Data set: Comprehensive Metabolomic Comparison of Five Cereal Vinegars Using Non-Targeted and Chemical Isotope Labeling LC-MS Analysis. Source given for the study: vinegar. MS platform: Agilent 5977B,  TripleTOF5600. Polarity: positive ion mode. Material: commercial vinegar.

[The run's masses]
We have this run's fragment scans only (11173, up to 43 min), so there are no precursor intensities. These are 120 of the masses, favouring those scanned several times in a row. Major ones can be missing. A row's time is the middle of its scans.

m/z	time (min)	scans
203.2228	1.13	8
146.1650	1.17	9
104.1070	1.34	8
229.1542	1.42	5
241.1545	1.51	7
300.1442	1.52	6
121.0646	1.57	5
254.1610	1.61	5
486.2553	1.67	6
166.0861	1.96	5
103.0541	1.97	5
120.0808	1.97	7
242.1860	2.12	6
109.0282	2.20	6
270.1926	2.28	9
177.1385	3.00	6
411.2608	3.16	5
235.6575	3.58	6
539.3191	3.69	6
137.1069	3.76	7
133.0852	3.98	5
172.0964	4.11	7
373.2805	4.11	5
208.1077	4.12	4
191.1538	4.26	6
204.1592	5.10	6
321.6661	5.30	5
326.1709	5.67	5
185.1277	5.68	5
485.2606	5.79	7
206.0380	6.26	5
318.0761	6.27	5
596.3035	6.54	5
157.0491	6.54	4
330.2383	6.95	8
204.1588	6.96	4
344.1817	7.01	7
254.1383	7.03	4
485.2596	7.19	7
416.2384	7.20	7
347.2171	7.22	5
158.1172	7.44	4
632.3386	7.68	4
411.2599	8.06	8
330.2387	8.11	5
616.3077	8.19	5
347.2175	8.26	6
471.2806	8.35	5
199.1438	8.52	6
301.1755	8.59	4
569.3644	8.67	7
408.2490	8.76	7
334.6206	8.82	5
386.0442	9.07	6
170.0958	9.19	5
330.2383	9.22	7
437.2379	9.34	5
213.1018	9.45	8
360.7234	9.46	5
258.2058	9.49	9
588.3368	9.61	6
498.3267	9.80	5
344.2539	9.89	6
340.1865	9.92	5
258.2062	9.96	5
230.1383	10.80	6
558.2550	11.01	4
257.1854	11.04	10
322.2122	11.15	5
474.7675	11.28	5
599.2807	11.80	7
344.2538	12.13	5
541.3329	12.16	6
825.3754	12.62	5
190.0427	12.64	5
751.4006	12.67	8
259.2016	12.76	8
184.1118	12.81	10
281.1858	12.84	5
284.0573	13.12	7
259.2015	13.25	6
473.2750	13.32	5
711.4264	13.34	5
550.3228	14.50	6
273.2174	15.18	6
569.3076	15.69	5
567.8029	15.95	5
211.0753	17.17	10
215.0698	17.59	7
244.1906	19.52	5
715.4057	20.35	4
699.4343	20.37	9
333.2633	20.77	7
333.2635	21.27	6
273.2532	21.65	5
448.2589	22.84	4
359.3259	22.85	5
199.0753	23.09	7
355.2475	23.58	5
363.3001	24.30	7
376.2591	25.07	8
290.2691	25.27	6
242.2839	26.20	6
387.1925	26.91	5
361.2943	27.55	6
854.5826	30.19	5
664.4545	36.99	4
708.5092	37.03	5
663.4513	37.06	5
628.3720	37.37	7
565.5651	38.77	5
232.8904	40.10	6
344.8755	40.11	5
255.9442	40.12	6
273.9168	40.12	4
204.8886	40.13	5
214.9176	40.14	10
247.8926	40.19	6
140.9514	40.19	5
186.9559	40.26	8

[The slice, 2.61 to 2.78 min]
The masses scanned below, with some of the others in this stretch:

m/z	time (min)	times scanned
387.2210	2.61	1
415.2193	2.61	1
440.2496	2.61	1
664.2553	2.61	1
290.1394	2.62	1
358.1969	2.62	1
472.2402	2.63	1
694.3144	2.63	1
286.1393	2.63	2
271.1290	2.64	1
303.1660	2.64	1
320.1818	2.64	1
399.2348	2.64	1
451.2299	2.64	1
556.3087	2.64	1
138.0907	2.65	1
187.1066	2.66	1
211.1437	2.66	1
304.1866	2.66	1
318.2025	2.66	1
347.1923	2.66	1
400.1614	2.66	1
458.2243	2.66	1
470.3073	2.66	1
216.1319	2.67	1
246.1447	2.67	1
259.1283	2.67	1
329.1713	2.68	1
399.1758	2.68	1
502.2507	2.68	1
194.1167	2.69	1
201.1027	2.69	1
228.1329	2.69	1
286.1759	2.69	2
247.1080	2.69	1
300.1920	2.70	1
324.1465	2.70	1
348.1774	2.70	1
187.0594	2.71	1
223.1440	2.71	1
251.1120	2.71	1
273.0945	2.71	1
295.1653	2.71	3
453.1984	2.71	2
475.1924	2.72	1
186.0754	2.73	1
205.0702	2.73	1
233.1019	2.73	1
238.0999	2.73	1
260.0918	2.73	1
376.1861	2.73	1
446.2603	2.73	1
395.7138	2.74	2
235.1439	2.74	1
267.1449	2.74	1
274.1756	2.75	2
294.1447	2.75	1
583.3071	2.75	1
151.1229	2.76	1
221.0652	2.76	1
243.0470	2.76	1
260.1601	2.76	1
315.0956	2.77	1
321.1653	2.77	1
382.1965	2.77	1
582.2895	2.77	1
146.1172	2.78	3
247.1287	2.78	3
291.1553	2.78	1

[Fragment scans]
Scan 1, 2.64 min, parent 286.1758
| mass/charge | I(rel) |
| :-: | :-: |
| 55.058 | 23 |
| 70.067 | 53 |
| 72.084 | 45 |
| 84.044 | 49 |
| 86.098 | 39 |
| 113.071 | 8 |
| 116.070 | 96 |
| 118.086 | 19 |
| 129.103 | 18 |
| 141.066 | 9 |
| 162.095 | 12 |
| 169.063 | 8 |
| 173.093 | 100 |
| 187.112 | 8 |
Ion formula C13H24N3O4+; adduct and structure open. Another ion of the same compound would help confirm this. (p = 0.97).
Peak assignments:
- 173.093 = C7H13N2O3+
- 141.066 = C6H9N2O2+
- 129.103 = C6H13N2O+
- 118.086 = C5H12NO2+
- 116.070 = C5H10NO2+
- 113.071 = C5H9N2O+
- 84.044 = C4H6NO+

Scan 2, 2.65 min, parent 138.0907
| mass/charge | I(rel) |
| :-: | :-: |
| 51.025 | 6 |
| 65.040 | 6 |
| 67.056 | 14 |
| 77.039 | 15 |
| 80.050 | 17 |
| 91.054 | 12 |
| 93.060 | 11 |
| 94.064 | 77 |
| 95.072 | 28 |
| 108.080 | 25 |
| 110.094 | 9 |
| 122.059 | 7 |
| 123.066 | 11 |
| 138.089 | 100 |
Mass differences fit CH2O to 108.080. By mass alone: 80.050 C5H6N+, 77.039 C6H5+.

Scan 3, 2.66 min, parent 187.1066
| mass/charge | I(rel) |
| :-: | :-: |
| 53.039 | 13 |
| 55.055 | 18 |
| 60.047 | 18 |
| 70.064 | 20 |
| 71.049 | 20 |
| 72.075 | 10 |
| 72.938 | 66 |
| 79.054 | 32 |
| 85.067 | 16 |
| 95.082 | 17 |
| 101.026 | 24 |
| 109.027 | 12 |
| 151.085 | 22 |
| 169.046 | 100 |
Mass differences fit 2 H2O to 151.085. By mass alone: 79.054 C6H7+, 70.064 C4H8N+, 55.055 C4H7+, 53.039 C4H5+.

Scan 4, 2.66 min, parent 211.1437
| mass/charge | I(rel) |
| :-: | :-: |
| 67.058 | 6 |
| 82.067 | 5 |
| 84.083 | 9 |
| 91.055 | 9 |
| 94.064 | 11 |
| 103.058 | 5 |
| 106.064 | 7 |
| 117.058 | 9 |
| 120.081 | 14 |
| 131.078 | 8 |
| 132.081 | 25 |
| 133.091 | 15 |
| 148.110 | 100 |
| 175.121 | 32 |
Ion formula probably C11H19N2O2+. Another ion of the same compound would help confirm this. Some main peaks are unassigned, so the spectrum may be mixed.

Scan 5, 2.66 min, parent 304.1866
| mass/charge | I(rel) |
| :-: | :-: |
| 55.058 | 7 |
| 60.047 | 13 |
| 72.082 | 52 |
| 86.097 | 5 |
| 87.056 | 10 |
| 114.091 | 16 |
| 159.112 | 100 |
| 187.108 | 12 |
Tentatively Ser-Val-Val, CC(C)C(NC(=O)C(NC(=O)C(N)CO)C(C)C)C(=O)O or a related isomer (C13H25N3O5, [M+H]+). (p = 0.64).
Peak assignments:
- 187.108 = C8H15N2O3+
- 159.112 = C7H15N2O2+
- 114.091 = C6H12NO+
- 87.056 = C3H7N2O+
- 86.097 = C5H12N+

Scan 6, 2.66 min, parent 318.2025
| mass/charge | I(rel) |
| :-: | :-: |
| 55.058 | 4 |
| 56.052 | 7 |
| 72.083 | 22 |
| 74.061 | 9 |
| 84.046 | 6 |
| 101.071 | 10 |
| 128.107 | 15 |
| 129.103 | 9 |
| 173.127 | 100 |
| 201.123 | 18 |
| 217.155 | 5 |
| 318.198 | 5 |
Tentatively Thr-Val-Val, CC(C)C(NC(=O)C(NC(=O)C(N)C(C)O)C(C)C)C(=O)O or a related isomer (C14H27N3O5, [M+H]+). (p = 0.56). Class: Polypeptides.
Peak assignments:
- 217.155 = C10H21N2O3+
- 201.123 = C9H17N2O3+
- 173.127 = C8H17N2O2+
- 129.103 = C6H13N2O+
- 128.107 = C7H14NO+
- 101.071 = C4H9N2O+
- 74.061 = C3H8NO+

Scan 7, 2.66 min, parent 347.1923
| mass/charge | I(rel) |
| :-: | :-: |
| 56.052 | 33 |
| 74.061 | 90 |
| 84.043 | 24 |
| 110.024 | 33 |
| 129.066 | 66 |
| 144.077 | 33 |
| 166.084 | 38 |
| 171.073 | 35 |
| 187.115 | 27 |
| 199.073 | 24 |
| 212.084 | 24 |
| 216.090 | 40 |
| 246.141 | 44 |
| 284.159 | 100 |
Ion formula probably C14H27N4O6+. (p = 0.56).
Chance of each structure for C14H26N4O6 [M+H]+:
- Thr-Asn-Ile, CCC(C)C(NC(=O)C(CC(N)=O)NC(=O)C(N)C(C)O)C(=O)O (13%)
- Thr-Asn-Leu, CC(C)CC(NC(=O)C(CC(N)=O)NC(=O)C(N)C(C)O)C(=O)O (6%)
- Gln-Ser-Leu, CC(C)CC(NC(=O)C(CO)NC(=O)C(N)CCC(N)=O)C(=O)O (3%)
- something else (78%)
Peak assignments:
- 284.159 = C13H22N3O4+
- 216.090 = C12H12N2O2+•
- 199.073 = C11H9N3O+•
- 144.077 = C5H10N3O2+
- 129.066 = C5H9N2O2+
- 110.024 = C5H4NO2+
- 74.061 = C3H8NO+

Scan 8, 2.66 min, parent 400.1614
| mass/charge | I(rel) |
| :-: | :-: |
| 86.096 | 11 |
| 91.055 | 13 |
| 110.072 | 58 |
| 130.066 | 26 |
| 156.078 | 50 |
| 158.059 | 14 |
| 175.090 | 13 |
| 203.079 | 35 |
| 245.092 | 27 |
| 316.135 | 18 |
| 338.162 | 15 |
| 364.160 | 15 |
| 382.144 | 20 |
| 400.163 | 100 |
By mass alone: 130.066 C9H8N+, 91.055 C7H7+, 86.096 C5H12N+.

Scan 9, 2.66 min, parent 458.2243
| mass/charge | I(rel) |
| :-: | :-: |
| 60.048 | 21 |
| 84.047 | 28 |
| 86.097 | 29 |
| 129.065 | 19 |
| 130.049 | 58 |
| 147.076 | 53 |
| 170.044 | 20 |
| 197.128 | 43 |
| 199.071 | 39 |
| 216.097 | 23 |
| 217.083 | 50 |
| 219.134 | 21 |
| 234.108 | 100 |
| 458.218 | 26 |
C19H32N5O8+; most likely C19H31N5O8 as [M+H]+. No structure assigned. (p = 0.94). Class: Polypeptides.
Peak assignments:
- 234.108 = C8H16N3O5+
- 219.134 = C9H19N2O4+
- 217.083 = C8H13N2O5+
- 216.097 = C8H14N3O4+
- 199.071 = C8H11N2O4+
- 170.044 = C5H6N4O3+•
- 147.076 = C5H11N2O3+
- 130.049 = C5H8NO3+
- 86.097 = C5H12N+

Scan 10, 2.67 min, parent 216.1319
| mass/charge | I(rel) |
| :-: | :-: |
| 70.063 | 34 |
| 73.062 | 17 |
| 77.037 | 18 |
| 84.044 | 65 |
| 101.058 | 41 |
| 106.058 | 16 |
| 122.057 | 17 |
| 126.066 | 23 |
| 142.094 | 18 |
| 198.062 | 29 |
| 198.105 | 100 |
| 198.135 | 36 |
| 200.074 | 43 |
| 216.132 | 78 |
Unknown.

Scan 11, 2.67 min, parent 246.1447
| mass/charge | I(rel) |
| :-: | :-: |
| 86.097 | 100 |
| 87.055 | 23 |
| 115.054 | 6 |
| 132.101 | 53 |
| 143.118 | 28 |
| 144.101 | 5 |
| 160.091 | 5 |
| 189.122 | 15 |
Ion formula C10H20N3O4+; adduct and structure open. (p = 1.00). Class: Carboxylic acids and derivatives.
Peak assignments:
- 189.122 = C8H17N2O3+
- 143.118 = C7H15N2O+
- 132.101 = C6H14NO2+
- 115.054 = C9H7+
- 87.055 = C3H7N2O+
- 86.097 = C5H12N+

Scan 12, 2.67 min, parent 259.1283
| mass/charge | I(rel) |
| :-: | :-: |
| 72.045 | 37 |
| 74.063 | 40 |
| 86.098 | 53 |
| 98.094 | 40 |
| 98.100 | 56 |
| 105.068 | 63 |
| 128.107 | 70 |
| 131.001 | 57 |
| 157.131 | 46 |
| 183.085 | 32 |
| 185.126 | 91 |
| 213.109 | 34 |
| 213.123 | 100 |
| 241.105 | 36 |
C11H19N2O5+; most likely C11H18N2O5 as [M+H]+. No structure assigned.

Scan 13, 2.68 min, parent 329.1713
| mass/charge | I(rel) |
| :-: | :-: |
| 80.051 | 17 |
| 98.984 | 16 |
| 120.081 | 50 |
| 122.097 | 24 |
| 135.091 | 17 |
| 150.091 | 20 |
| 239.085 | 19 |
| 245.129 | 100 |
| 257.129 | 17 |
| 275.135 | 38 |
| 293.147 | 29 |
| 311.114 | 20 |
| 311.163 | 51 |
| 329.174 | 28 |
C15H25N2O6+; most likely C15H24N2O6 as [M+H]+. No structure assigned. (p = 0.83). Class: Organooxygen compounds.
Chance of each structure for C15H24N2O6 [M+H]+:
- O=Cc1cccn1CCCCNCC(=O)C(O)C(O)C(O)CO (in silico) (12%)
- something else (88%)
Peak assignments:
- 329.174 = C15H25N2O6+ (precursor)
- 311.163 = C15H23N2O5+
- 257.129 = C15H17N2O2+
- 245.129 = C14H17N2O2+
- 150.091 = C9H12NO+
- 135.091 = C8H11N2+
- 122.097 = C8H12N+
- 120.081 = C8H10N+

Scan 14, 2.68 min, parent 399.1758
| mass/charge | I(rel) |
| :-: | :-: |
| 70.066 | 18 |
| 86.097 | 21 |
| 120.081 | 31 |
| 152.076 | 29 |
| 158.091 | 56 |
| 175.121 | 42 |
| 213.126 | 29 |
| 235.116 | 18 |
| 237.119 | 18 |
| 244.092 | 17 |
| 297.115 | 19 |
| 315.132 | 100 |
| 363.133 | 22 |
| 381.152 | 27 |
By mass alone: 120.081 C8H10N+, 86.097 C5H12N+, 70.066 C4H8N+.

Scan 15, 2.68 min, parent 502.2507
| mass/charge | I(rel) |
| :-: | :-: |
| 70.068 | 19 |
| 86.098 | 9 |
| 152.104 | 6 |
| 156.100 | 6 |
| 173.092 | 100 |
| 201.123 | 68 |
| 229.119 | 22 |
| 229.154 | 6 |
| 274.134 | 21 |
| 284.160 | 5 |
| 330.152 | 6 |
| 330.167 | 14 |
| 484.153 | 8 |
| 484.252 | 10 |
Ion formula probably C21H36N5O9+. This spectrum alone may not be enough to confirm it. (p = 0.60).
Peak assignments:
- 330.167 = C14H24N3O6+
- 330.152 = C10H24N3O9+
- 284.160 = C13H22N3O4+
- 229.154 = C11H21N2O3+
- 229.119 = C10H17N2O4+
- 201.123 = C9H17N2O3+
- 173.092 = C7H13N2O3+
- 152.104 = C4H14N3O3+

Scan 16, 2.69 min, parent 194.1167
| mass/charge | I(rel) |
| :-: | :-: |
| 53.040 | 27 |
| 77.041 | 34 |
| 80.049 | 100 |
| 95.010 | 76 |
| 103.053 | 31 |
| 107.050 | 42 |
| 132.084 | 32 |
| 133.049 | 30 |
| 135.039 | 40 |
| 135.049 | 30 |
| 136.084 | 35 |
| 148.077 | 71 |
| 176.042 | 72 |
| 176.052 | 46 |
Mass differences fit C3H9NO2 to 103.053.

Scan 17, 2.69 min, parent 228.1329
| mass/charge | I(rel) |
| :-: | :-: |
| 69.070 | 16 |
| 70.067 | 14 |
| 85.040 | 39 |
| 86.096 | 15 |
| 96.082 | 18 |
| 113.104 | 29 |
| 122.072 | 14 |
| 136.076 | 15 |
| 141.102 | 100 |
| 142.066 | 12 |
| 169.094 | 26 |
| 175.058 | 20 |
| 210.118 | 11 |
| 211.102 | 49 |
Ion formula probably C10H18N3O3+. Another ion of the same compound would help confirm this. (p = 0.69).
Peak assignments:
- 141.102 = C7H13N2O+
- 136.076 = C8H10NO+
- 122.072 = C6H8N3+
- 86.096 = C5H12N+
- 85.040 = C3H5N2O+
- 69.070 = C5H9+

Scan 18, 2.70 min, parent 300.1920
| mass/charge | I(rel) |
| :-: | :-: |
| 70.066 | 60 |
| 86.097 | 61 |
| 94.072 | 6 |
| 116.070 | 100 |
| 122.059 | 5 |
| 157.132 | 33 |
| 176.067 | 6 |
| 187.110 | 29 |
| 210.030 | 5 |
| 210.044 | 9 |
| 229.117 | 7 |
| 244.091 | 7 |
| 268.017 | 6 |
C14H26N3O4+; most likely C14H25N3O4 as [M+H]+. No structure assigned. (p = 0.95). Class: Carboxylic acids and derivatives.
Chance of each structure for C14H25N3O4 [M+H]+:
- Ala-Ile-Pro, CCC(C)C(NC(=O)C(C)N)C(=O)N1CCCC1C(=O)O (11%)
- Ala-Leu-Pro, CC(C)CC(NC(=O)C(C)N)C(=O)N1CCCC1C(=O)O (9%)
- something else (80%)
Peak assignments:
- 229.117 = C10H17N2O4+
- 187.110 = C11H13N3+•
- 176.067 = C5H10N3O4+
- 116.070 = C5H10NO2+
- 86.097 = C5H12N+
- 70.066 = C4H8N+

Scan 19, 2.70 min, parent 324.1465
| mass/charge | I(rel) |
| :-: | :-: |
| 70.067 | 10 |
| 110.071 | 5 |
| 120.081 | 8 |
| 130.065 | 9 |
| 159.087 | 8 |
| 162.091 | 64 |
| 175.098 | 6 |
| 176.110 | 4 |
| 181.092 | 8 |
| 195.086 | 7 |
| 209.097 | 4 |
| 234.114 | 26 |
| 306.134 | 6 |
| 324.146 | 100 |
By mass alone: 130.065 C9H8N+, 120.081 C8H10N+, 110.071 C5H8N3+.

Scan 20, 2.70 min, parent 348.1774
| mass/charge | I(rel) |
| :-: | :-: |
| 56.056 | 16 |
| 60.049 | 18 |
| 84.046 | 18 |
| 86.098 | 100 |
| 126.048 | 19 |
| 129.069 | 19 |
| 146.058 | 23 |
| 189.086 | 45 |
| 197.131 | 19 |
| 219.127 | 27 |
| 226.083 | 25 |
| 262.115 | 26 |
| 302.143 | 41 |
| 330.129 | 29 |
By mass alone: 84.046 C4H6NO+.

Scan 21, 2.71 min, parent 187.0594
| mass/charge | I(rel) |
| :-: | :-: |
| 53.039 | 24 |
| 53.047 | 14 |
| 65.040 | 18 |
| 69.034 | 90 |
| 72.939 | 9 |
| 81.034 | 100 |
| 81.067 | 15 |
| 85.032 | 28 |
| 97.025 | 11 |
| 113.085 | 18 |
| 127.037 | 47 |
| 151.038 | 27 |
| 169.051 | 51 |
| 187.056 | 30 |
C8H11O5+; most likely C8H10O5 as [M+H]+. No structure assigned.

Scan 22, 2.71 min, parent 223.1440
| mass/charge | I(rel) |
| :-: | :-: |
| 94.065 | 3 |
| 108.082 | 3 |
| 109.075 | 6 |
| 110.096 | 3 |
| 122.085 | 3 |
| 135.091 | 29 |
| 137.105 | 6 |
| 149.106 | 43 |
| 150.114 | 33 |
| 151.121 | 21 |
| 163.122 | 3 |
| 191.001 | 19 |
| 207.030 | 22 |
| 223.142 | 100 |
By mass alone: 108.082 C7H10N+, 94.065 C6H8N+.

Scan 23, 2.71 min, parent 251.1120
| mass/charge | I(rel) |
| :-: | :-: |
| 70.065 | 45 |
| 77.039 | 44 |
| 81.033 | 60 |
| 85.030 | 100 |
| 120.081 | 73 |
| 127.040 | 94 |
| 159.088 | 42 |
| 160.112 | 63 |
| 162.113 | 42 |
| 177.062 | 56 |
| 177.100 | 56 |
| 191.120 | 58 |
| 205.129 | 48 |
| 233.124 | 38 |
By mass alone: 120.081 C8H10N+, 77.039 C6H5+, 70.065 C4H8N+.

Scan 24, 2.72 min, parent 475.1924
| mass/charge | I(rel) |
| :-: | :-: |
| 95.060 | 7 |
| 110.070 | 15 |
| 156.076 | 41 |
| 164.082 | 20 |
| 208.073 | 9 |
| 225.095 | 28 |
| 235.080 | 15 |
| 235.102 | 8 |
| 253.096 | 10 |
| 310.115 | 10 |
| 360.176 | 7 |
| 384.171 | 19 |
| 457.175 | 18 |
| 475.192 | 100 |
C21H27N6O7+; most likely C21H26N6O7 as [M+H]+. No structure assigned. (p = 0.91). Class: Polypeptides.
Chance of each structure for C21H26N6O7 [M+H]+:
- NC(CC(=O)NC(Cc1cnc[nH]1)C(=O)NCC(=O)NC(Cc1ccccc1)C(=O)O)C(=O)O (in silico) (5%)
- NC(CC(=O)NC(Cc1cnc[nH]1)C(=O)O)C(=O)NCC(=O)NC(Cc1ccccc1)C(=O)O (in silico) (4%)
- NC(CC(=O)O)C(=O)NC(Cc1cnc[nH]1)C(=O)NCC(=O)NC(Cc1ccccc1)C(=O)O (in silico) (3%)
- something else (88%)
Peak assignments:
- 475.192 = C21H27N6O7+ (precursor)
- 310.115 = C12H16N5O5+
- 208.073 = C9H10N3O3+
- 164.082 = C8H10N3O+
- 156.076 = C6H10N3O2+
- 95.060 = C5H7N2+

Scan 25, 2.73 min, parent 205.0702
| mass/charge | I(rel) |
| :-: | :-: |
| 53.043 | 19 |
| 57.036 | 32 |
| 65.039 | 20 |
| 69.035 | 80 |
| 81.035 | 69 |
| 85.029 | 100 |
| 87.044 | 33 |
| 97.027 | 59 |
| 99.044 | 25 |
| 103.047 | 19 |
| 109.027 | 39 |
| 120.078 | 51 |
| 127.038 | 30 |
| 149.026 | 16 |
Ion formula C8H13O6+; adduct and structure open. (p = 1.00).
Peak assignments:
- 127.038 = C6H7O3+
- 99.044 = C5H7O2+
- 87.044 = C4H7O2+
- 85.029 = C4H5O2+
- 81.035 = C5H5O+
- 69.035 = C4H5O+
- 65.039 = C5H5+

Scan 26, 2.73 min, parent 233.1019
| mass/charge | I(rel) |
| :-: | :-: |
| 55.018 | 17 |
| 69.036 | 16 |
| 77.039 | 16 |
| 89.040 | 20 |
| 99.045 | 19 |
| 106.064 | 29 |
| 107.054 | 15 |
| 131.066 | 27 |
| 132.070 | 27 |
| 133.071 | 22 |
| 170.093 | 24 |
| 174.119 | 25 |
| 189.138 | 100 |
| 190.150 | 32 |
By mass alone: 77.039 C6H5+, 55.018 C3H3O+.

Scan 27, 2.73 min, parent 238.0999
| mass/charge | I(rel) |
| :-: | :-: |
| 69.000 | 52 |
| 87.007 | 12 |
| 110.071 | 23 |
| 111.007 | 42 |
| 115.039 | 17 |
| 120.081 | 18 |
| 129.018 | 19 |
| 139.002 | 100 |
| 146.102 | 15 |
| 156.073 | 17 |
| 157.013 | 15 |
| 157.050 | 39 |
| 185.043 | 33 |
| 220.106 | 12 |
By mass alone: 120.081 C8H10N+.

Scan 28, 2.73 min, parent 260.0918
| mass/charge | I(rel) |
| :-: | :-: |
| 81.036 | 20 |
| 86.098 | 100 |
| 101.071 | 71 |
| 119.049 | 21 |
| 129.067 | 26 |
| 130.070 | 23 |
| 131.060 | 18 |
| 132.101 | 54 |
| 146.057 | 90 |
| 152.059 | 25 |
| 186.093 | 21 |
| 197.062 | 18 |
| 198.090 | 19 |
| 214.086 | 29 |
C14H14NO4+; most likely C14H13NO4 as [M+H]+. No structure assigned.

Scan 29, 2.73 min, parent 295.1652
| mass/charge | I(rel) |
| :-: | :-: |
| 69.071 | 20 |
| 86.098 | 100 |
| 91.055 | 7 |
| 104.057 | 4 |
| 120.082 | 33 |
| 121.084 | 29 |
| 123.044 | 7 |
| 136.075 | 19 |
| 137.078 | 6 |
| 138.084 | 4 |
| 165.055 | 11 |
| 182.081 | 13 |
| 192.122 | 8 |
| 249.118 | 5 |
Likely Ile-Tyr, CCC(C)C(N)C(=O)NC(Cc1ccc(O)cc1)C(=O)O or a close isomer (C15H22N2O4, [M+H]+). (p = 0.75). Class: Carboxylic acids and derivatives.
Peak assignments:
- 192.122 = C8H18NO4+
- 182.081 = C9H12NO3+
- 165.055 = C9H9O3+
- 136.075 = C8H10NO+
- 123.044 = C7H7O2+
- 120.082 = C8H10N+
- 91.055 = C7H7+
- 86.098 = C5H12N+

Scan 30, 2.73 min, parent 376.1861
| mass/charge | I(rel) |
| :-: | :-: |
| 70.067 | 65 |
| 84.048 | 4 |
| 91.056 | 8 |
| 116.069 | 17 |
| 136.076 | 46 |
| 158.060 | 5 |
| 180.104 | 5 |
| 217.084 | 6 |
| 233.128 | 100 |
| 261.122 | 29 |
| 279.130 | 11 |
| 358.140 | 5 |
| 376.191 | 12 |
Tentatively Pro-Tyr-Pro, O=C(NC(Cc1ccc(O)cc1)C(=O)N1CCCC1C(=O)O)C1CCCN1 or a related isomer (C19H25N3O5, [M+H]+). (p = 0.64).
Peak assignments:
- 376.191 = C19H26N3O5+ (precursor)
- 233.128 = C13H17N2O2+
- 158.060 = C10H8NO+
- 136.076 = C8H10NO+

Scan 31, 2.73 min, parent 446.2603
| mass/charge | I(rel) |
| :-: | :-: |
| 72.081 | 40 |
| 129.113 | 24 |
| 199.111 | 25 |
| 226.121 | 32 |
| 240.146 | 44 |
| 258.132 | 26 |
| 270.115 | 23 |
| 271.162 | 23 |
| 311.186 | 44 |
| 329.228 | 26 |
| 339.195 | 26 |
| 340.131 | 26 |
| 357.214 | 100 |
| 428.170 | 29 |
Ion formula probably C19H36N5O7+. Another ion of the same compound would help confirm this. (p = 0.61).
Peak assignments:
- 357.214 = C16H29N4O5+
- 271.162 = C8H23N4O6+
- 240.146 = C10H18N5O2+
- 129.113 = C5H13N4+
- 72.081 = C4H10N+

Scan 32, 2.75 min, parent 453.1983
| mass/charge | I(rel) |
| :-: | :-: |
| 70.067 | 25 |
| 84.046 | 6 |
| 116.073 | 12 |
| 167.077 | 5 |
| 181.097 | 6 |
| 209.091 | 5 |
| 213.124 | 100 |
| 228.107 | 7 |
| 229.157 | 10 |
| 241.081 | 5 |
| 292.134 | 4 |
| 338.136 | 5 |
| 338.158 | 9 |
Ion formula C20H29N4O8+; adduct and structure open. (p = 0.97). Class: Polypeptides.
Chance of each structure for C20H30N4O9 [M+H-H2O]+:
- NC(CCC(=O)O)C(=O)NC(CCC(=O)O)C(=O)N1CCCC1C(=O)N1CCCC1C(=O)O (in silico) (21%)
- something else (79%)
Peak assignments:
- 338.136 = C15H20N3O6+
- 292.134 = C19H18NO2+
- 241.081 = C10H13N2O5+
- 229.157 = C14H19N3+•
- 228.107 = C7H18NO7+
- 213.124 = C10H17N2O3+
- 209.091 = C10H13N2O3+
- 181.097 = C9H13N2O2+
- 84.046 = C4H6NO+

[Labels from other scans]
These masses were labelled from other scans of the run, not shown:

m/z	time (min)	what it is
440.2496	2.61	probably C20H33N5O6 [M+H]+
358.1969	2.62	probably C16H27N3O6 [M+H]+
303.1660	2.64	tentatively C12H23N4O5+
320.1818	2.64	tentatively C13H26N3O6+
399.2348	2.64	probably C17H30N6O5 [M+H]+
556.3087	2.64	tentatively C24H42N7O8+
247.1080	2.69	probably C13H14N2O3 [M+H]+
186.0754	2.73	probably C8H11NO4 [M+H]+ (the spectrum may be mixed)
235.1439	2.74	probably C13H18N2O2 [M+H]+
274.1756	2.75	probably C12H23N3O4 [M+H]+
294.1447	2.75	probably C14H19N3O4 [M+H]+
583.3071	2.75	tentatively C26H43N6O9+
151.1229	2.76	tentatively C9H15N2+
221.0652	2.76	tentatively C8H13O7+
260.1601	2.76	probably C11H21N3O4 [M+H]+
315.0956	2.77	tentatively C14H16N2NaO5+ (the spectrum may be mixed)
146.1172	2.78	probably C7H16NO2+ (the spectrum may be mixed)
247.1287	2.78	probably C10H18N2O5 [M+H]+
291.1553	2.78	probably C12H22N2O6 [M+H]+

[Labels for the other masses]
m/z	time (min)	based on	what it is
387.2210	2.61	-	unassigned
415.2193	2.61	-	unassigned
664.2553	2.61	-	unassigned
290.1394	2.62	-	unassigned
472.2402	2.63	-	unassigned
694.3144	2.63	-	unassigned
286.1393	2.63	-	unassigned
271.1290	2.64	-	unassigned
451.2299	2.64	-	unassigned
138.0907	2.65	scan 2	unassigned
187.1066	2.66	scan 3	unassigned
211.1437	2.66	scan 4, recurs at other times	tentatively C11H19N2O2+ (the spectrum may be mixed) (perhaps background, or a peak's tail)
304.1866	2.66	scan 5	tentatively Ser-Val-Val or an isomer, C13H25N3O5 [M+H]+
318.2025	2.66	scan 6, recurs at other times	tentatively Thr-Val-Val or an isomer, C14H27N3O5 [M+H]+ (perhaps background, or a peak's tail)
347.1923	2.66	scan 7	tentatively C14H27N4O6+
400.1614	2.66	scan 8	unassigned
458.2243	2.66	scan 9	probably C19H31N5O8 [M+H]+
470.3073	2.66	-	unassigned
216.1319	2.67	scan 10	unassigned
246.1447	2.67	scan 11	C10H20N3O4+
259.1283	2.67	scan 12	probably C11H18N2O5 [M+H]+
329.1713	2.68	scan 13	probably C15H24N2O6 [M+H]+
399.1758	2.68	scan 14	unassigned
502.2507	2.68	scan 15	tentatively C21H36N5O9+
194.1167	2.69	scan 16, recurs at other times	unassigned (perhaps background, or a peak's tail)
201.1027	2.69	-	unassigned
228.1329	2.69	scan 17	tentatively C10H18N3O3+
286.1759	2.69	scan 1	probably C13H24N3O4+
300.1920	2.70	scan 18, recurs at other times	probably C14H25N3O4 [M+H]+ (perhaps background, or a peak's tail)
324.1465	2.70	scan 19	unassigned
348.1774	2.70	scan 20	unassigned
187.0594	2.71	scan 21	probably C8H10O5 [M+H]+
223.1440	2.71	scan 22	unassigned
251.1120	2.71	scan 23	unassigned
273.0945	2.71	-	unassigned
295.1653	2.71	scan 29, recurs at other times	likely Ile-Tyr or an isomer, C15H22N2O4 [M+H]+ (perhaps background, or a peak's tail)
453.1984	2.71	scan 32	C20H29N4O8+
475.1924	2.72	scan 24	probably C21H26N6O7 [M+H]+
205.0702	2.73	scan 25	C8H13O6+
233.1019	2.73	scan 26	unassigned
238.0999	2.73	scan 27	unassigned
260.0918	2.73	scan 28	probably C14H13NO4 [M+H]+
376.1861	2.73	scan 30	tentatively Pro-Tyr-Pro or an isomer, C19H25N3O5 [M+H]+
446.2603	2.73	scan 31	tentatively C19H36N5O7+
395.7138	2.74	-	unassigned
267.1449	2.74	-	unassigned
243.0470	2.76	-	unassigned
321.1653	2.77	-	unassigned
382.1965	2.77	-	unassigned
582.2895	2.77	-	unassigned